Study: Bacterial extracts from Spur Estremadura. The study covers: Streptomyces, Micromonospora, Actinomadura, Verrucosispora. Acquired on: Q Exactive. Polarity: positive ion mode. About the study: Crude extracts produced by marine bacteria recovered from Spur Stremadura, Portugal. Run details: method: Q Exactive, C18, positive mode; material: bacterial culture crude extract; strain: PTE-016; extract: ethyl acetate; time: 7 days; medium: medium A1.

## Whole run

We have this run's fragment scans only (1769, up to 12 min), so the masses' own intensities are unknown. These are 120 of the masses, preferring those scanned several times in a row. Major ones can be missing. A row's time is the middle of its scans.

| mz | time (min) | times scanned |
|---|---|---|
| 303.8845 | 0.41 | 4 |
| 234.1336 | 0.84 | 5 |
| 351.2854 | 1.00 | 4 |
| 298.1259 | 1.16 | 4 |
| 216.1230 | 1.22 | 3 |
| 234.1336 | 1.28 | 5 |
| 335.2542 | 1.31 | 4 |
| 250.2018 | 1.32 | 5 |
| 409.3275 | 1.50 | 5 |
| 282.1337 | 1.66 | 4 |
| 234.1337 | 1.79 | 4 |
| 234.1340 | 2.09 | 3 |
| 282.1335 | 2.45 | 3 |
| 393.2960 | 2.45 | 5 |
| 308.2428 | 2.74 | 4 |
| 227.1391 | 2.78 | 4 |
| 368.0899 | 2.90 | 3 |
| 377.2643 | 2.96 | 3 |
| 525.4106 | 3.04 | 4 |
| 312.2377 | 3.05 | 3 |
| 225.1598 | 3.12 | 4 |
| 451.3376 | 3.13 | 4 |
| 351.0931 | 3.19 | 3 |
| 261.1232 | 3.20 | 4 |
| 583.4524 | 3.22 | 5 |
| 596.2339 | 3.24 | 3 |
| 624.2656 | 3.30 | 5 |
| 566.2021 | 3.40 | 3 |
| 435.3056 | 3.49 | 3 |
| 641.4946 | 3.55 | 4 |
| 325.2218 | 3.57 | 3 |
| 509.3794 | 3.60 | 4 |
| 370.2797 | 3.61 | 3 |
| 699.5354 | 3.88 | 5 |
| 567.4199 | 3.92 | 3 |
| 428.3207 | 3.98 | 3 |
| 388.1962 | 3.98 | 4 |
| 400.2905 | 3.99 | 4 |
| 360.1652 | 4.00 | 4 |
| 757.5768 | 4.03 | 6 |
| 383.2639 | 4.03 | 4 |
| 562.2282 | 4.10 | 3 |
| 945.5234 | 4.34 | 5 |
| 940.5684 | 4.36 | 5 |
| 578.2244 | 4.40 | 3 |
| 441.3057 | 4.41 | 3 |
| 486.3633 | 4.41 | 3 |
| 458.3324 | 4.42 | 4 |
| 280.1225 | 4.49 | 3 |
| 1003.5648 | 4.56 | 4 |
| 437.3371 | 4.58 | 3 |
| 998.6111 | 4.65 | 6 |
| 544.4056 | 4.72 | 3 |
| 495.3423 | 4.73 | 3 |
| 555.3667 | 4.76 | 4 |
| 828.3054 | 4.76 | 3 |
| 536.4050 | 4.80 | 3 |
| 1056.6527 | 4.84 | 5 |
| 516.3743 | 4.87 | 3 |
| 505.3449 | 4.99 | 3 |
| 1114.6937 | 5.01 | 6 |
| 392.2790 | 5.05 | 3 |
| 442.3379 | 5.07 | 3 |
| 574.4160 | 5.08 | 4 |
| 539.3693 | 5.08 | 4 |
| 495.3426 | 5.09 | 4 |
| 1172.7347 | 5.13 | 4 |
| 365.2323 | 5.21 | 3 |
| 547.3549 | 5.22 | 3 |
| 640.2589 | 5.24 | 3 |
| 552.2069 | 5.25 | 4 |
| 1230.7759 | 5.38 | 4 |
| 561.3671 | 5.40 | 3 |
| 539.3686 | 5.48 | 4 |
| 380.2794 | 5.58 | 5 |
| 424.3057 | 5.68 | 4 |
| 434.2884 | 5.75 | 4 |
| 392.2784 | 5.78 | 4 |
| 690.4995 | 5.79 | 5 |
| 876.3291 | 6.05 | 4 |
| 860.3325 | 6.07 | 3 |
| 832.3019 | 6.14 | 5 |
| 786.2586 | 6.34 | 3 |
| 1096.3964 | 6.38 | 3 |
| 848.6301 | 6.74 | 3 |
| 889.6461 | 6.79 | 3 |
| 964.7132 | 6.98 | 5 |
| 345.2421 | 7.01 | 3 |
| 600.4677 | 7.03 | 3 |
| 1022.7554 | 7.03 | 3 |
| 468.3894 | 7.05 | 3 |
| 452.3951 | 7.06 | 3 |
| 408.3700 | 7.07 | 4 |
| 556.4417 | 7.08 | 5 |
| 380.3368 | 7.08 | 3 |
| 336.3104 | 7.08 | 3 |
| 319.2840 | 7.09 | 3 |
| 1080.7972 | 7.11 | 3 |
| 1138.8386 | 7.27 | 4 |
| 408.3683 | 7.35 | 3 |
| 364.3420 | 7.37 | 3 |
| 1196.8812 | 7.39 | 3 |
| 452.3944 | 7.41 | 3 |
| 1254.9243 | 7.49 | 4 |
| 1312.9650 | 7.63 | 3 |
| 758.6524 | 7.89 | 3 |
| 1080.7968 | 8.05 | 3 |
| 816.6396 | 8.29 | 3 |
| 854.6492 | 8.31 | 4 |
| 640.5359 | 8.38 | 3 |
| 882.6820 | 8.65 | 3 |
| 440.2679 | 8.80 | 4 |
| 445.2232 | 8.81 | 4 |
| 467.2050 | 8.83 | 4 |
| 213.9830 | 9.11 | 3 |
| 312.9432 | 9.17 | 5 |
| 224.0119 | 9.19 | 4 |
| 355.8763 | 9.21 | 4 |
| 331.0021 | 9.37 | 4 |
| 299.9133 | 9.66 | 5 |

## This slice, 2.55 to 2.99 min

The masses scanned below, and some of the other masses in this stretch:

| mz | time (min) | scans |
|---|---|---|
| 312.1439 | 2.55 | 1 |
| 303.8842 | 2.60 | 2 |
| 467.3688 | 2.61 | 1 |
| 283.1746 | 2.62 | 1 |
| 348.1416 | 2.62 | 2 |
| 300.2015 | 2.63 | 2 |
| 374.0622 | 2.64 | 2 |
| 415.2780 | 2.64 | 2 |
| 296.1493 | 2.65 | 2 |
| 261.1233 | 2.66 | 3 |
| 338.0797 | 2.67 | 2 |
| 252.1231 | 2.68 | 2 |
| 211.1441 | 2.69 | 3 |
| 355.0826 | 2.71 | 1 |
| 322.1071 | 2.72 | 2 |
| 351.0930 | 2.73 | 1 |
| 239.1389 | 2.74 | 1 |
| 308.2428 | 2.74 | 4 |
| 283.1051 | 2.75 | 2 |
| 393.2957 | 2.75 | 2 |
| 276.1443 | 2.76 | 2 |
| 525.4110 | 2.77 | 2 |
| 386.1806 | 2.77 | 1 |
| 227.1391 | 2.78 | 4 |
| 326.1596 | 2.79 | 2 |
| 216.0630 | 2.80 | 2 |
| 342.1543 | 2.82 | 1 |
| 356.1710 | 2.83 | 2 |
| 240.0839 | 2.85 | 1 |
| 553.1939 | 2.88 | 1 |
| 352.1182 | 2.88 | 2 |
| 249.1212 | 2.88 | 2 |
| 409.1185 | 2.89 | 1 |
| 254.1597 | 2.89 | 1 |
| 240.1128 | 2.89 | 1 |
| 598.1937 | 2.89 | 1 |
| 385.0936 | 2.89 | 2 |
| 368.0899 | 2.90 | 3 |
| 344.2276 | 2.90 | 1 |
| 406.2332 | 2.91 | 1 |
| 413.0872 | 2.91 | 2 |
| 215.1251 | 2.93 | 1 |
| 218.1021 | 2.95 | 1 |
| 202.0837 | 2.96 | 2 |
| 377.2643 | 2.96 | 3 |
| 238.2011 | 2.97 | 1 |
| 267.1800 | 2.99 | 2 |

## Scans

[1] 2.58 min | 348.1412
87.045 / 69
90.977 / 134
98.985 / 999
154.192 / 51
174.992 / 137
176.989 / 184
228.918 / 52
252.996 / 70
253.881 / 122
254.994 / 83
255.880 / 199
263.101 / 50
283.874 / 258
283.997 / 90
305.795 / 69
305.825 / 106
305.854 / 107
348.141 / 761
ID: Tentative composition C16H23NNaO6+. Another ion of the same compound would help confirm this.

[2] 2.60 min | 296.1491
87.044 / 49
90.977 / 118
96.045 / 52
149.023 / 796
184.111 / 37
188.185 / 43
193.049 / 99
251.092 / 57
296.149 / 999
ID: Tentative composition C15H22NO5+.
Assigned peaks: 87.044 C4H7O2+; 96.045 C5H6NO+; 149.023 C8H5O3+; 193.049 C10H9O4+; 251.092 C13H15O5+; 296.149 C15H22NO5+ (precursor)

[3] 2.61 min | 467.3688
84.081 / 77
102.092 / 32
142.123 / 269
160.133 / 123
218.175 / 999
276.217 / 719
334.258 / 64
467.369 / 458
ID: Tentative composition C23H51N2O7+.
Assigned peaks: 84.081 C5H10N+; 142.123 C8H16NO+; 160.133 C8H18NO2+; 218.175 C11H24NO3+; 276.217 C14H30NO4+; 334.258 C17H36NO5+; 467.369 C23H51N2O7+ (precursor)

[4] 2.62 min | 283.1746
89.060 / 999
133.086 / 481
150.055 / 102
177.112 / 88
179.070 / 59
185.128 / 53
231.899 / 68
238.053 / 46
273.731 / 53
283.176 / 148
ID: [M+H]+ of C12H26O7, probably Hexaethylene glycol, OCCOCCOCCOCCOCCOCCO.
Assigned peaks: 89.060 C4H9O2+ from *CCOCCO; 133.086 C6H13O3+ from *CCOCCOCCO; 177.112 C8H17O4+ from *CCOCCOCCOCCO; 283.176 C12H27O7+ (precursor)
Structure candidates for C12H26O7 [M+H]+, most likely first: Hexaethylene glycol, OCCOCCOCCOCCOCCOCCO 81%; other 19%

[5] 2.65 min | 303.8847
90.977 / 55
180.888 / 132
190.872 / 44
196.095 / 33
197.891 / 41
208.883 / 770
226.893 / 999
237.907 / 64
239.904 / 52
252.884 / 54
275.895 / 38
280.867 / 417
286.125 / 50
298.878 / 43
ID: Likely inorganic or metal-containing ion.

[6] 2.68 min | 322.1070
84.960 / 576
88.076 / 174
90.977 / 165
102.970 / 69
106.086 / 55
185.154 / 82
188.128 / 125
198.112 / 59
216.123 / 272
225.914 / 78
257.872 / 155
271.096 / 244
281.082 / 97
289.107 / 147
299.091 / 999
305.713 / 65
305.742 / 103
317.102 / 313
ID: Low-mass fragments fit 106.086 C4H12NO2+, 88.076 C4H10NO+. No formula scored well. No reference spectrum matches.

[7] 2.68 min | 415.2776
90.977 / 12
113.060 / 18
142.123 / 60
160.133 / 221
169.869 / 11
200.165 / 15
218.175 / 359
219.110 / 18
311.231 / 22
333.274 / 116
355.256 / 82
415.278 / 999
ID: Tentative composition C19H40N2NaO6+.
Assigned peaks: 113.060 C6H9O2+; 142.123 C8H16NO+; 160.133 C8H18NO2+; 200.165 C11H22NO2+; 218.175 C11H24NO3+; 311.231 C15H32N2NaO3+; 333.274 C17H37N2O4+; 355.256 C17H36N2NaO4+; 415.278 C19H40N2NaO6+ (precursor)

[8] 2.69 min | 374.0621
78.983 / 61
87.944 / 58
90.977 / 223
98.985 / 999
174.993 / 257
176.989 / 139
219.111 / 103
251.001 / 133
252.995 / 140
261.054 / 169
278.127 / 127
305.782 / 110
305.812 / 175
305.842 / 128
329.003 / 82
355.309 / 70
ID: Likely inorganic or metal-containing ion. This scan alone may not settle the call.

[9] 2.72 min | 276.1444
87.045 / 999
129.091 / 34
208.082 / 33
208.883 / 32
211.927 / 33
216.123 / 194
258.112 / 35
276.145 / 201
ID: [M+H]+ of C12H21NO6, probably 2-[bis(2-acetyloxyethyl)amino]ethyl acetate, CC(=O)OCCN(CCOC(C)=O)CCOC(C)=O. Class: Carboxylic acids and derivatives.
Assigned peaks: 87.045 C4H7O2+ from *CCOC(C)=O; 216.123 C10H18NO4+ from *CCN(CCOC(C)=O)CCOC(C)=O; 276.145 C12H22NO6+ (precursor)
Structure candidates for C12H21NO6 [M+H]+, most likely first: 2-[bis(2-acetyloxyethyl)amino]ethyl acetate, CC(=O)OCCN(CCOC(C)=O)CCOC(C)=O 74%; other 26%

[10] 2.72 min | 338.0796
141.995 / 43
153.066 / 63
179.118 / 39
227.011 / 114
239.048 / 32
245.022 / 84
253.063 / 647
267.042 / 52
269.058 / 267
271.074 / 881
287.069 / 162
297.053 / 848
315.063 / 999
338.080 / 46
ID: Likely iron adduct ion: FeC13H20N3O4+. This scan alone may not settle the call.

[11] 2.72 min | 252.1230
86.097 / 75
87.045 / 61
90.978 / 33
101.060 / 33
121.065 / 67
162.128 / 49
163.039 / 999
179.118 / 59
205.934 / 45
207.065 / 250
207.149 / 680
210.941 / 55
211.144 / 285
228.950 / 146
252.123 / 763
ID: Tentative composition C13H18NO4+.
Assigned peaks: 86.097 C5H12N+; 87.045 C4H7O2+; 121.065 C8H9O+; 162.128 C11H16N+; 163.039 C9H7O3+; 207.065 C11H11O4+; 252.123 C13H18NO4+ (precursor)

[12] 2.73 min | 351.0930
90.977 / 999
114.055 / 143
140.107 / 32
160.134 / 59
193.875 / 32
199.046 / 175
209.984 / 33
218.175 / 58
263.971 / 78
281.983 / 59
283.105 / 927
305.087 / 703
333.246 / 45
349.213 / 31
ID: Losses from the precursor: CH2O2 to 305.087. Low-mass fragments fit 114.055 C5H8NO2+. No formula scored well. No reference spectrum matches.

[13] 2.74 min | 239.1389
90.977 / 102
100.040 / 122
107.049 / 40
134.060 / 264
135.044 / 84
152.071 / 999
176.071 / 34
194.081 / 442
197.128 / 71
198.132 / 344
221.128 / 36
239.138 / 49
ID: Tentative composition C12H19N2O3+.
Assigned peaks: 100.040 C4H6NO2+; 107.049 C7H7O+; 134.060 C8H8NO+; 135.044 C8H7O2+; 152.071 C8H10NO2+; 194.081 C10H12NO3+; 197.128 C10H17N2O2+; 239.138 C12H19N2O3+ (precursor)

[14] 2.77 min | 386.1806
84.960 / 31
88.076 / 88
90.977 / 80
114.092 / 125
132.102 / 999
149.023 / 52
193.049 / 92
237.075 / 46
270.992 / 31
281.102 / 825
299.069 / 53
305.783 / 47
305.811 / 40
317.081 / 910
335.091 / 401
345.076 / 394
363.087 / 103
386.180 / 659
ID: C18H28NO8+; most likely C18H27NO8 as [M+H]+. No structure assigned.
Assigned peaks: 88.076 C4H10NO+; 114.092 C6H12NO+; 132.102 C6H14NO2+; 149.023 C8H5O3+; 193.049 C10H9O4+; 237.075 C12H13O5+; 281.102 C14H17O6+; 386.180 C18H28NO8+ (precursor)
Structure candidates for C18H27NO8 [M+H]+, most likely first: O=C(OCCOCCO)c1ccc(C(=O)OCCN(CCO)CCO)cc1 (in silico) 15%; other 85%

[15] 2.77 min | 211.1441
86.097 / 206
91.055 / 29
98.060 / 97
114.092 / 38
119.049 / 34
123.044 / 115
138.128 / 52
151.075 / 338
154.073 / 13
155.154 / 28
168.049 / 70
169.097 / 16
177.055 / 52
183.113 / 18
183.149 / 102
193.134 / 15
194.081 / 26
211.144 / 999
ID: Likely Cyclo(proline-leucine), CC(C)CC1NC(=O)C2CCCN2C1=O or a close isomer (C11H18N2O2, [M+H]+).
Assigned peaks: 86.097 C5H12N+; 91.055 C7H7+; 98.060 C5H8NO+; 114.092 C6H12NO+; 119.049 C8H7O+; 123.044 C7H7O2+; 138.128 C9H16N+; 151.075 C9H11O2+; 155.154 C9H19N2+; 169.097 C8H13N2O2+; 183.113 C9H15N2O2+; 183.149 C10H19N2O+; 193.134 C11H17N2O+; 211.144 C11H19N2O2+ (precursor)
Structure candidates for C11H18N2O2 [M+H]+, most likely first: Cyclo(proline-leucine), CC(C)CC1NC(=O)C2CCCN2C1=O 44%; other 56%

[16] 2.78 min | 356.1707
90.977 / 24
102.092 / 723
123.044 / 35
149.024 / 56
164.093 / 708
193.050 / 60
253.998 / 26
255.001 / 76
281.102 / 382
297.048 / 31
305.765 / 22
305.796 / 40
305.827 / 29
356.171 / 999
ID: Low-mass fragments fit 164.093 C7H10N5+, 102.092 C5H12NO+. No formula scored well. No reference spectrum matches.

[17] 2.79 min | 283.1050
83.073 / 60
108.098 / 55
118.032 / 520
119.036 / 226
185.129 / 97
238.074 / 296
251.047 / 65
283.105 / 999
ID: Ion formula C14H16N2NaO3+; adduct and structure open. This scan alone may not settle the call.

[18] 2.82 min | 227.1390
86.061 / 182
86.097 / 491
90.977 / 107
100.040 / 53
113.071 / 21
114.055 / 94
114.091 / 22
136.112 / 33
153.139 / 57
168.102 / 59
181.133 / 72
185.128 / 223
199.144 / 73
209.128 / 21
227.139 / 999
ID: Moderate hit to cyclo(L-Leu-L-4-Hyp), N12CC(O)CC1C(=O)NC(CC(C)C)C2=O; C11H18N2O3 as [M+H]+. The formula is firmer than the structure.
Assigned peaks: 86.061 C4H8NO+; 86.097 C5H12N+; 114.055 C5H8NO2+; 114.091 C6H12NO+; 136.112 C9H14N+; 153.139 C9H17N2+; 181.133 C10H17N2O+; 199.144 C10H19N2O2+; 227.139 C11H19N2O3+ (precursor)

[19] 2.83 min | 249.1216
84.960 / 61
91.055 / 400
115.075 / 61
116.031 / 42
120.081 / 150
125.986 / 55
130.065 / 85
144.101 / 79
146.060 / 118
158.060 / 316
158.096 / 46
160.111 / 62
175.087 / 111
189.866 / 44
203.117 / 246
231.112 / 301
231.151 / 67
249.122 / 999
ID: Tentative composition C11H18N2NaO3+. Another ion of the same compound would help confirm this.
Assigned peaks: 91.055 C7H7+; 115.075 C6H11O2+; 116.031 C2H7NNaO3+; 120.081 C8H10N+; 130.065 C9H8N+; 144.101 C7H14NO2+; 146.060 C9H8NO+; 158.060 C10H8NO+; 158.096 C11H12N+; 160.111 C11H14N+; 175.087 C10H11N2O+; 249.122 C11H18N2NaO3+ (precursor)

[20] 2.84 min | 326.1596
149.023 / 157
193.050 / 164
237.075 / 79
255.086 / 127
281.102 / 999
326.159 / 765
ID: Ion formula C16H24NO6+; adduct and structure open.
Assigned peaks: 149.023 C8H5O3+; 193.050 C10H9O4+; 237.075 C12H13O5+; 255.086 C12H15O6+; 281.102 C14H17O6+; 326.159 C16H24NO6+ (precursor)

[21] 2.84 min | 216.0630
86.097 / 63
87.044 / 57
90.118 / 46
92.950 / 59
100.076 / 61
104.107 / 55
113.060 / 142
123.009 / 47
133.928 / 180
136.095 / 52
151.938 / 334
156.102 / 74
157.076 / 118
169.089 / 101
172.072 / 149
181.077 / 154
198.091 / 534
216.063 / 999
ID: Tentative composition C10H11NNaO3+. Another ion of the same compound would help confirm this.

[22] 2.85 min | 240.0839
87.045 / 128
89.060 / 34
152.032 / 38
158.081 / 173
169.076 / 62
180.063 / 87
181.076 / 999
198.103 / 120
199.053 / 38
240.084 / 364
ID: C9H15NNaO5+; most likely C9H15NO5 as [M+Na]+. No structure assigned.

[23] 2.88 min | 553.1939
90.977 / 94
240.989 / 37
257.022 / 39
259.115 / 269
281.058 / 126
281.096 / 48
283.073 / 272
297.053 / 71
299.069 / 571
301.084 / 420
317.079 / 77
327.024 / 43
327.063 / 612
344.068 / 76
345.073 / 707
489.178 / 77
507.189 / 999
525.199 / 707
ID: Losses from the precursor: CO to 525.199, CH2O2 to 507.189. Formula candidates: C30H30N2NaO7+ 0.18. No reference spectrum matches.

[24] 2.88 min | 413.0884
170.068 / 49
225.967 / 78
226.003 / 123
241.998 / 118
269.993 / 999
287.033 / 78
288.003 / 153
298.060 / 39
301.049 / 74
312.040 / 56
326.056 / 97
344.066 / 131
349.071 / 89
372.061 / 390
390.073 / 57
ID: Likely iron adduct ion: FeC17H25O8+.

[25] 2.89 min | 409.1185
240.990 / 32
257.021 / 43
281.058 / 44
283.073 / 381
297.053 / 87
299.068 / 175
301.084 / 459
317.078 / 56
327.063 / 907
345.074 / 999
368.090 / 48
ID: Likely iron adduct ion: FeC18H27NO6+.

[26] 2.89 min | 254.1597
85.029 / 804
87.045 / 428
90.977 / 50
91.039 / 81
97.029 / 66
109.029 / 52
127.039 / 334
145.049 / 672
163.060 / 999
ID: C10H24NO6+; most likely C10H20O6 as [M+NH4]+. No structure assigned. Much of the strong signal is not assigned to this ion.

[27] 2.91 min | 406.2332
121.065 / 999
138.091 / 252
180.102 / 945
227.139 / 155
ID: Formula candidates: C21H32N3O5+ 0.81. The first would be C21H31N3O5 as [M+H]+. Under C21H32N3O5+: assigned product ions: 227.139 C11H19N2O3+, 180.102 C10H14NO2+, 138.091 C8H12NO+, 121.065 C8H9O+. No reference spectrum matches.

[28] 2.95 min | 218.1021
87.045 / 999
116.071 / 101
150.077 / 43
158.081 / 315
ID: C9H16NO5+; most likely C9H15NO5 as [M+H]+. No structure assigned. Class: Carboxylic acids and derivatives.
Assigned peaks: 87.045 C4H7O2+; 116.071 C5H10NO2+; 158.081 C7H12NO3+
Structure candidates for C9H15NO5 [M+H]+, most likely first: CC(=O)OCCN1CC(O)CC1C(=O)O (in silico) 7%; 2-[2-acetyloxyethyl(formyl)amino]ethyl acetate, CC(=O)OCCN(C=O)CCOC(C)=O 4%; other 89%

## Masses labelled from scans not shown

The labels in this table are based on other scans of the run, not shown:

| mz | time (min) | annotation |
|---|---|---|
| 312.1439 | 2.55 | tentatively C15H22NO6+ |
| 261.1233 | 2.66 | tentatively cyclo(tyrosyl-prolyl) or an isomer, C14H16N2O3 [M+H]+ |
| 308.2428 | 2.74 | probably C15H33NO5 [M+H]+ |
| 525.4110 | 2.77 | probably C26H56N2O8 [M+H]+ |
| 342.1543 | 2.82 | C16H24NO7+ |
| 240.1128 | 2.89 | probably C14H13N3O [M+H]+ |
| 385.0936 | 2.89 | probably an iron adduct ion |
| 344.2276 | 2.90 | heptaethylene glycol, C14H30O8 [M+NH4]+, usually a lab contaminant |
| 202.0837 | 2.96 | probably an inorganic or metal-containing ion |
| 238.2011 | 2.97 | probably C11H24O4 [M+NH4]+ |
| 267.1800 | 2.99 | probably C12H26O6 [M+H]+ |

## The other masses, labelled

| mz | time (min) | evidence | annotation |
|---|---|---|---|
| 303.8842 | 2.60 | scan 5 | probably an inorganic or metal-containing ion |
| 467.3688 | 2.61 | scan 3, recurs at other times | tentatively C23H51N2O7+ (perhaps background, or a peak's tail) |
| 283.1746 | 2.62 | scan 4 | likely Hexaethylene glycol, C12H26O7 [M+H]+, usually a lab contaminant |
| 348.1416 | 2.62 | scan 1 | tentatively C16H23NNaO6+ |
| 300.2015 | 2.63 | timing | probably [M+NH4]+ of the molecule that gives 283.1746 (likely Hexaethylene glycol), usually a lab contaminant |
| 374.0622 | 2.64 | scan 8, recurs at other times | probably an inorganic or metal-containing ion (perhaps background, or a peak's tail) |
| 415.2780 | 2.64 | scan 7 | tentatively C19H40N2NaO6+ |
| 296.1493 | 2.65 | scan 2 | tentatively C15H22NO5+ |
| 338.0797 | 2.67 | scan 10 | probably an iron adduct ion |
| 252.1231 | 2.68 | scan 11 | tentatively C13H18NO4+ |
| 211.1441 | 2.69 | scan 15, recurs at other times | likely Cyclo(proline-leucine) or an isomer, C11H18N2O2 [M+H]+ (perhaps background, or a peak's tail) |
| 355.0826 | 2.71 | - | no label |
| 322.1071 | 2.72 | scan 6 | no label |
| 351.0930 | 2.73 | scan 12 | no label |
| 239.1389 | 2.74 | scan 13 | tentatively C12H19N2O3+ |
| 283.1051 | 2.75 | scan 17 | probably C14H16N2NaO3+ |
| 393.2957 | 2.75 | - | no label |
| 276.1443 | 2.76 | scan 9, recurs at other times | likely 2-[bis(2-acetyloxyethyl)amino]ethyl acetate, C12H21NO6 [M+H]+, usually a lab contaminant (perhaps background, or a peak's tail) |
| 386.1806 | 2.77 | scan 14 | probably C18H27NO8 [M+H]+ |
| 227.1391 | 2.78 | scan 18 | tentatively cyclo(L-Leu-L-4-Hyp) or an isomer, C11H18N2O3 [M+H]+ |
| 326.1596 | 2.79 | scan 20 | C16H24NO6+ |
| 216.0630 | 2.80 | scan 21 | tentatively C10H11NNaO3+ |
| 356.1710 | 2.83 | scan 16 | no label |
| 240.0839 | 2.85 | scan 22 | probably C9H15NO5 [M+Na]+ |
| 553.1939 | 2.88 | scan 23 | no label |
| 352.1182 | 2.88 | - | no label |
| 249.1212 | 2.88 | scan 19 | tentatively C11H18N2NaO3+ |
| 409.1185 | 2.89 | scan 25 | probably an iron adduct ion |
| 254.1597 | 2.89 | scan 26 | probably C10H20O6 [M+NH4]+ (the spectrum may be mixed) |
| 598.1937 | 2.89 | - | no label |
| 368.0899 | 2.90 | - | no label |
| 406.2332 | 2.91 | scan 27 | no label |
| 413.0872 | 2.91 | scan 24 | probably an iron adduct ion |
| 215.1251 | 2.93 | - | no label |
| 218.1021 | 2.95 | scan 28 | probably C9H15NO5 [M+H]+ |
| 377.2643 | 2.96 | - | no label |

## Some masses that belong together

- At 2.62 min, 2 masses probably come from one molecule, likely Hexaethylene glycol (C12H26O7), usually a lab contaminant: 283.1746 [M+H]+ and 300.2015 [M+NH4]+.